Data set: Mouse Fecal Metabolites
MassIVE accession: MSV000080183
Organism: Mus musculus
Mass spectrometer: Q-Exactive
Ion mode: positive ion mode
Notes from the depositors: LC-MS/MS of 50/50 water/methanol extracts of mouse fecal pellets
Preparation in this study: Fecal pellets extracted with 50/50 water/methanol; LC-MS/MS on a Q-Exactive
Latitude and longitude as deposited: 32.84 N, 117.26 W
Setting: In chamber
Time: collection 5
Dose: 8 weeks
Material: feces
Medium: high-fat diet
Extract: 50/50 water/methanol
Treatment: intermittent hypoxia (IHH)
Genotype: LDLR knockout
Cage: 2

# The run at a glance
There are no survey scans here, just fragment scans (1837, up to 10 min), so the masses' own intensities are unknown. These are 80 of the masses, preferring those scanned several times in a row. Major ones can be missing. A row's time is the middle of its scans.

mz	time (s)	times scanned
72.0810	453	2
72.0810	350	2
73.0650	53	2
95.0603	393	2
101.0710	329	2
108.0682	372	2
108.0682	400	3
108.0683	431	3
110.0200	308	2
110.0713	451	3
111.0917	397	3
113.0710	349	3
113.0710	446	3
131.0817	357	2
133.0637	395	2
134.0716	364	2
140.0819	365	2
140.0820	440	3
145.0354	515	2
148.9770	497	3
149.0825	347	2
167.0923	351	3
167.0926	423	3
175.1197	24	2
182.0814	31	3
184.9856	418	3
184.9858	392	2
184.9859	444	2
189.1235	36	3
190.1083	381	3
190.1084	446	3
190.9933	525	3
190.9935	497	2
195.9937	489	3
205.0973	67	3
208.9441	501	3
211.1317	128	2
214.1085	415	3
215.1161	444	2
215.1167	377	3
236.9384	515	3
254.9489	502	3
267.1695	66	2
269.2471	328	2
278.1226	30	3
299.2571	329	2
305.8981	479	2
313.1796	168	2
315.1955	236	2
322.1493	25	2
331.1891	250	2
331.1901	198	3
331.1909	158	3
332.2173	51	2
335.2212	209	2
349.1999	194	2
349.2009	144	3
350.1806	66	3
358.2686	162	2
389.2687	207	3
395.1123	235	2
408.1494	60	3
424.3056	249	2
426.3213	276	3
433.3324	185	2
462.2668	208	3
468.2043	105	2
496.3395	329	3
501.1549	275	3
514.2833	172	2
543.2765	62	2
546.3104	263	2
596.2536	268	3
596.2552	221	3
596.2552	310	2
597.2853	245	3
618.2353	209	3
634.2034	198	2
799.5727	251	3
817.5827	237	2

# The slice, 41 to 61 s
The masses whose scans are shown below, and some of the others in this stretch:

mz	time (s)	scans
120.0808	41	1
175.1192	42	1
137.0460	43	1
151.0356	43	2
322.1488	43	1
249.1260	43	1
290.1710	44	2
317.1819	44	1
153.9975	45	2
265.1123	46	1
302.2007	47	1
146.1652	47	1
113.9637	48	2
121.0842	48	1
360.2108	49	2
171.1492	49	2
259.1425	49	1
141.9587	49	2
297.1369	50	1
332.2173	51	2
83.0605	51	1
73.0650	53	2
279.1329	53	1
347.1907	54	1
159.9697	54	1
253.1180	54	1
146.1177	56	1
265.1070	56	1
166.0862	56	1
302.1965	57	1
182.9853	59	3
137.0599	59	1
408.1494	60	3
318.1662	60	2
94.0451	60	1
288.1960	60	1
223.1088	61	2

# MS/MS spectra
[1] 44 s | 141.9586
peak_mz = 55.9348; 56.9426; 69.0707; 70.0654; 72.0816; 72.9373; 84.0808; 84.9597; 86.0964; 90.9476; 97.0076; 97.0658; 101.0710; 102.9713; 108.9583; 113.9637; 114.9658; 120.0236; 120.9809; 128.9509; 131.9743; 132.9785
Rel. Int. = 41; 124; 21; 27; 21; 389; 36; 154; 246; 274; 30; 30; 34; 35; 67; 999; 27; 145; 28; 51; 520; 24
Reads as inorganic or metal-containing ion. (p = 0.80)

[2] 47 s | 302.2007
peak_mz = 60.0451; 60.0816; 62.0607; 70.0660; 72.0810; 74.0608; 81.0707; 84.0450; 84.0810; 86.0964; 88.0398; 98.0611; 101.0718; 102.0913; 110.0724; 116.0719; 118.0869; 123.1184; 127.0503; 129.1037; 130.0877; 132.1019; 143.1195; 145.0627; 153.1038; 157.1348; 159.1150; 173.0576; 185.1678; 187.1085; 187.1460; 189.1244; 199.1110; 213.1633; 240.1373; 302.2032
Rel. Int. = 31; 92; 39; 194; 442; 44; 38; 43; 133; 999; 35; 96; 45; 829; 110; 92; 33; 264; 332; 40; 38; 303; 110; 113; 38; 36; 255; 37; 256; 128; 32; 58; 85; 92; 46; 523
By mass alone: 98.0611 C5H8NO+, 86.0964 C5H12N+, 84.0810 C5H10N+, 72.0810 C4H10N+, 70.0660 C4H8N+, 60.0816 C3H10N+.

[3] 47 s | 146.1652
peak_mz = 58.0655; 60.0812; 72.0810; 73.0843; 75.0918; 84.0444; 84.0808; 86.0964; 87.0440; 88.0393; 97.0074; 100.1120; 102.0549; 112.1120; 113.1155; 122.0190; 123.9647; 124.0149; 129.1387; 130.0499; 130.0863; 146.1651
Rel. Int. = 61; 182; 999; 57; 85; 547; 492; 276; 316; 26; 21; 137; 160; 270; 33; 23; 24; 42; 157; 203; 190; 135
spermidine, NCCCCNCCCN; C7H19N3, [M+H]+. No standard was run.

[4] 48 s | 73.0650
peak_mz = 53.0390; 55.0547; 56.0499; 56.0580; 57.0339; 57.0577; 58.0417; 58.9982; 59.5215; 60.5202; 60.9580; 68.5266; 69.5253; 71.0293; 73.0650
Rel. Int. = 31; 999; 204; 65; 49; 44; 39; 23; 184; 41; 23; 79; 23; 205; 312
C4H9O+; most likely C4H8O as [M+H]+. No structure assigned. (p = 0.99).
Structure candidates for C4H8O [M+H]+, most likely first:
2-methylpropanal, CC(C)C=O: 0.39
Butanone, CCC(C)=O: 0.11
other: 0.50
Peak formulas, by exact mass:
55.0547 C4H7+ (loss of H2O)
57.0339 C3H5O+ (loss of CH4)
73.0650 C4H9O+ precursor

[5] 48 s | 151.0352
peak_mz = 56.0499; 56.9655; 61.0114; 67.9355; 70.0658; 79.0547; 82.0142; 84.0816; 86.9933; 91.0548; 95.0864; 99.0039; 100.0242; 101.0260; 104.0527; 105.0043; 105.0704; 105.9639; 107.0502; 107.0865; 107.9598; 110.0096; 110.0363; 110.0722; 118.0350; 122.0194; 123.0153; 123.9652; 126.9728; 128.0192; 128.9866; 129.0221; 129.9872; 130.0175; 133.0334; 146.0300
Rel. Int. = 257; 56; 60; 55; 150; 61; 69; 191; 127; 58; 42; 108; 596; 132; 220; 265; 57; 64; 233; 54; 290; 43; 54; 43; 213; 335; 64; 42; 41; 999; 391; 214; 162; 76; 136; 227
Reads as magnesium adduct ion (MgC5H7N2O2+). A better scan would help confirm this. (p = 0.77)

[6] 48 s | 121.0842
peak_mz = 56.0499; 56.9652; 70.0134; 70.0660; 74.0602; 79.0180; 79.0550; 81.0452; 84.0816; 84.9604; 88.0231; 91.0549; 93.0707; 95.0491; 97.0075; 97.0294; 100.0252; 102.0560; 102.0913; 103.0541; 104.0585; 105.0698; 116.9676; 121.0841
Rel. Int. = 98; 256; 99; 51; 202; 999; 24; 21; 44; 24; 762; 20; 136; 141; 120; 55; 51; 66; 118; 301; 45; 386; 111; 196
By mass alone: 74.0602 C3H8NO+.

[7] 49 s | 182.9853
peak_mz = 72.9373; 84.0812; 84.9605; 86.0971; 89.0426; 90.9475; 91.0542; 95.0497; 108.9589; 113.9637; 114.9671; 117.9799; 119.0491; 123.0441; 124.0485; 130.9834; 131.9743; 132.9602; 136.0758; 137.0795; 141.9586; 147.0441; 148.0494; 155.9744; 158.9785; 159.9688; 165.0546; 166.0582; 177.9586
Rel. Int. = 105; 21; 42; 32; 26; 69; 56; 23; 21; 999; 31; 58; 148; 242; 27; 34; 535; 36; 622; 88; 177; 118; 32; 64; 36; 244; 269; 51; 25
Reads as iron adduct ion (FeC5H7N2O2+). (p = 0.77)

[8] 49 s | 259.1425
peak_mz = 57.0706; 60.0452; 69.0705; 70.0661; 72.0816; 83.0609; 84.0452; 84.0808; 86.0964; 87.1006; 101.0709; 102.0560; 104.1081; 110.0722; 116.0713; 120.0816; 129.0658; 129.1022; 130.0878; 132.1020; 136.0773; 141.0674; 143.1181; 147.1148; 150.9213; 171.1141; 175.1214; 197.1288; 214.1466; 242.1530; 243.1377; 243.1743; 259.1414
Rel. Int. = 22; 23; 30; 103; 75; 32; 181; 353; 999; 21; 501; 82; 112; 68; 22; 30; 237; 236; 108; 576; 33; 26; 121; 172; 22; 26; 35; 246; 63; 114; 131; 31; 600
Tentative formulas, best first: C15H19N2O2+, score 0.17. By mass alone: 104.1081 C5H14NO+, 102.0560 C4H8NO2+, 101.0709 C4H9N2O+, 86.0964 C5H12N+, 84.0808 C5H10N+, 84.0452 C4H6NO+, 72.0816 C4H10N+, 70.0661 C4H8N+.

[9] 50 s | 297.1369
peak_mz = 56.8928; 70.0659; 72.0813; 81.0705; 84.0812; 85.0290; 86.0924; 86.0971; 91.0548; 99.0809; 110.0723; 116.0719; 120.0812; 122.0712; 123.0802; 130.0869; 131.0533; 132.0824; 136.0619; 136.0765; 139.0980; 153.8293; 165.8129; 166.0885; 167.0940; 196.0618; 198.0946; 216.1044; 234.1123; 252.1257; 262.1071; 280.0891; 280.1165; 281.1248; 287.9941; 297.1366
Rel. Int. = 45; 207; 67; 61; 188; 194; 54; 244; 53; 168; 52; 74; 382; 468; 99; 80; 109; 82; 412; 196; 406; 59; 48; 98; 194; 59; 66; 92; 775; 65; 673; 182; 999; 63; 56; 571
By mass alone: 136.0765 C8H10NO+, 130.0869 C6H12NO2+, 120.0812 C8H10N+, 99.0809 C6H11O+, 91.0548 C7H7+, 86.0971 C5H12N+, 85.0290 C4H5O2+, 84.0812 C5H10N+, 81.0705 C6H9+, 72.0813 C4H10N+, 70.0659 C4H8N+.

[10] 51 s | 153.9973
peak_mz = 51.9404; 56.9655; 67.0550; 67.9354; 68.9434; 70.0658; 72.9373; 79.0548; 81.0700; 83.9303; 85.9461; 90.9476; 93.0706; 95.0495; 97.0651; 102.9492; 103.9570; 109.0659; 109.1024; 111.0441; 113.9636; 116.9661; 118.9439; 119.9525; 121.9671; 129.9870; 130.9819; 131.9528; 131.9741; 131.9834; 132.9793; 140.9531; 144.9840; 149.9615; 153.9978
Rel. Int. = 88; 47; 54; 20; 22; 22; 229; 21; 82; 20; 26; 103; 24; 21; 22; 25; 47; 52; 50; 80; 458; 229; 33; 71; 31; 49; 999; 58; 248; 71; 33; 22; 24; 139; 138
Reads as inorganic or metal-containing ion. (p = 0.80)

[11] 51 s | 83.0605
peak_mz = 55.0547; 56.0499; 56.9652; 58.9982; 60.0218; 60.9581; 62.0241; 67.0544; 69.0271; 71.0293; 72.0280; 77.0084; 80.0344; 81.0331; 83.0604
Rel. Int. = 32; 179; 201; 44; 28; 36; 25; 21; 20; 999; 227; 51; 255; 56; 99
Ion formula C4H7N2+; adduct and structure open. Possibly formed in the source. Some main peaks are unassigned, so the spectrum may be mixed.

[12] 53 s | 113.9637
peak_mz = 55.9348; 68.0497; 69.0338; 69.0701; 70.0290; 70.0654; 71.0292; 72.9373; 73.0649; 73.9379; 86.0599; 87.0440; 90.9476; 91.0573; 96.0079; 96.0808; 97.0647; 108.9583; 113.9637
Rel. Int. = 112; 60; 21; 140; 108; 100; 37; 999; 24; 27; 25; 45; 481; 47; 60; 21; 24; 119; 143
Reads as iron adduct ion (FeC2H4NO+). (p = 0.97)

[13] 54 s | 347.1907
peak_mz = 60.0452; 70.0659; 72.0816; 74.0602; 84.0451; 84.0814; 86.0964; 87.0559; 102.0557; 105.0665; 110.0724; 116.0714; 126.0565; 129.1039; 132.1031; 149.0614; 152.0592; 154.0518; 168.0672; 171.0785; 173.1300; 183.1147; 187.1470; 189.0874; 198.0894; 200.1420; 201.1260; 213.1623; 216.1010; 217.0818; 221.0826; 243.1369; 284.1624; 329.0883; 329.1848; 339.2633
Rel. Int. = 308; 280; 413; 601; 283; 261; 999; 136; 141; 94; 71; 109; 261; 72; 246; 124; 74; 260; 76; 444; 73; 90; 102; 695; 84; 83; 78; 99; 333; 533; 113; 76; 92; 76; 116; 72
C14H27N4O6+; most likely C14H26N4O6 as [M+H]+. No structure assigned. (p = 0.83).
Peak formulas, by exact mass:
60.0452 C2H6NO+
70.0659 C4H8N+
72.0816 C4H10N+
74.0602 C3H8NO+
84.0451 C4H6NO+
84.0814 C5H10N+
86.0964 C5H12N+
87.0559 C3H7N2O+
102.0557 C4H8NO2+
105.0665 C3H9N2O2+
116.0714 C5H10NO2+
154.0518 C10H6N2+•
171.0785 C10H9N3+•
189.0874 C7H13N2O4+
216.1010 C13H14NO2+
217.0818 C8H13N2O5+
284.1624 C13H22N3O4+ (loss of CH5NO2)

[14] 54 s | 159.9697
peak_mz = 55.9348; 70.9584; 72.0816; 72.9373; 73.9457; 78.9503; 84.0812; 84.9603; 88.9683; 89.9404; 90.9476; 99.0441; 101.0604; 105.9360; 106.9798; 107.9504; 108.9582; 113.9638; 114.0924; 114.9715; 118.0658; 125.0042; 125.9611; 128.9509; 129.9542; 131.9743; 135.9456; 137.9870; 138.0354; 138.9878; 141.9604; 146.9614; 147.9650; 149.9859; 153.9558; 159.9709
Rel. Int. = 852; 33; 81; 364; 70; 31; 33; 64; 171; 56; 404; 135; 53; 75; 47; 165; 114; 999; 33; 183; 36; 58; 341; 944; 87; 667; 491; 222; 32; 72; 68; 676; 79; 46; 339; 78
Reads as inorganic or metal-containing ion. (p = 0.80)

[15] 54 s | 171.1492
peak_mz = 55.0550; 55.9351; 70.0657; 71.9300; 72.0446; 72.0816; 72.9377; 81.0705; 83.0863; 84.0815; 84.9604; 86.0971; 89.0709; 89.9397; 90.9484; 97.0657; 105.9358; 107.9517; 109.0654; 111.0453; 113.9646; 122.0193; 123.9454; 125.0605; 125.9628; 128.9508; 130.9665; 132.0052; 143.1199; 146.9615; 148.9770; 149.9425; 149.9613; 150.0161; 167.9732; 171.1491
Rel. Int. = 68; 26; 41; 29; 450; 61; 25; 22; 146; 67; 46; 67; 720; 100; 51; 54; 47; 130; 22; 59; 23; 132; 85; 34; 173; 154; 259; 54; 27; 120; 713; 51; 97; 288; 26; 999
Tentatively 3-Cyclohexyl-1,1-dimethylurea, CN(C)C(=O)NC1CCCCC1 or a related isomer (C9H18N2O, [M+H]+).

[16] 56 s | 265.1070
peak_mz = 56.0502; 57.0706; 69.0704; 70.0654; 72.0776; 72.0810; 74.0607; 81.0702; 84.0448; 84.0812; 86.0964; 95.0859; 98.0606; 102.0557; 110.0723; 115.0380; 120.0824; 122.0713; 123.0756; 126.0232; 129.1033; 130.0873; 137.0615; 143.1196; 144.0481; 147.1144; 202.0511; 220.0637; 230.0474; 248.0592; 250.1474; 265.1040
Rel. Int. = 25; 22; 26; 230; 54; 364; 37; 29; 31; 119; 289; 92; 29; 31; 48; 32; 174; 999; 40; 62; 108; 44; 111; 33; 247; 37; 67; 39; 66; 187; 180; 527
By mass alone: 129.1033 C6H13N2O+, 95.0859 C7H11+, 86.0964 C5H12N+, 84.0812 C5H10N+, 72.0810 C4H10N+, 70.0654 C4H8N+.

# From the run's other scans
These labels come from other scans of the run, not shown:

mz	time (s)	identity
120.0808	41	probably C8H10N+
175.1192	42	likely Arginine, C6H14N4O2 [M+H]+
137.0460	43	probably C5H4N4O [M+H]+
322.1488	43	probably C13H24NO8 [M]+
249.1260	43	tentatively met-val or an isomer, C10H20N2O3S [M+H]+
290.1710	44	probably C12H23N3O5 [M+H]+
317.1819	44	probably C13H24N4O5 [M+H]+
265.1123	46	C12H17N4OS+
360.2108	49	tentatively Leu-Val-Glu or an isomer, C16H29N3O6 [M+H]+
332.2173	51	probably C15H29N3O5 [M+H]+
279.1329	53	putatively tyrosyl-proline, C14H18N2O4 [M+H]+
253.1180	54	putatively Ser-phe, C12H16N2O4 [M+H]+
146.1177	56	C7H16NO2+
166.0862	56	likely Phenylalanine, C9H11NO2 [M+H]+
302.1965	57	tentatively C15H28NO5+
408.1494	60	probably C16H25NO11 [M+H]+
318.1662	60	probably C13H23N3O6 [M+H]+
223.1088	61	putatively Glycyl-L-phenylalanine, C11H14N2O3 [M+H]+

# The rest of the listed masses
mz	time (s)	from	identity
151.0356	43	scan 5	probably a magnesium adduct ion
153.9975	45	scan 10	probably an inorganic or metal-containing ion
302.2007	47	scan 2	unknown
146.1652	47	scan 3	likely spermidine, C7H19N3 [M+H]+
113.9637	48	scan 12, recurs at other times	probably an iron adduct ion (perhaps background, or a peak's tail)
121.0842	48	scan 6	unknown
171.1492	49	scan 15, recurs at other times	tentatively 3-Cyclohexyl-1,1-dimethylurea or an isomer, C9H18N2O [M+H]+ (perhaps background, or a peak's tail)
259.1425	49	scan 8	unknown
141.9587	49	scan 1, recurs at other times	probably an inorganic or metal-containing ion (perhaps background, or a peak's tail)
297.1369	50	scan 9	unknown
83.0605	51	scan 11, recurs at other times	probably C4H7N2+ (the spectrum may be mixed) (perhaps background, or a peak's tail)
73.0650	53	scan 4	probably C4H8O [M+H]+
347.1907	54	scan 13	probably C14H26N4O6 [M+H]+
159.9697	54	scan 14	probably an inorganic or metal-containing ion
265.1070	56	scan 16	unknown
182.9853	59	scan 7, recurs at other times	probably an iron adduct ion (perhaps background, or a peak's tail)
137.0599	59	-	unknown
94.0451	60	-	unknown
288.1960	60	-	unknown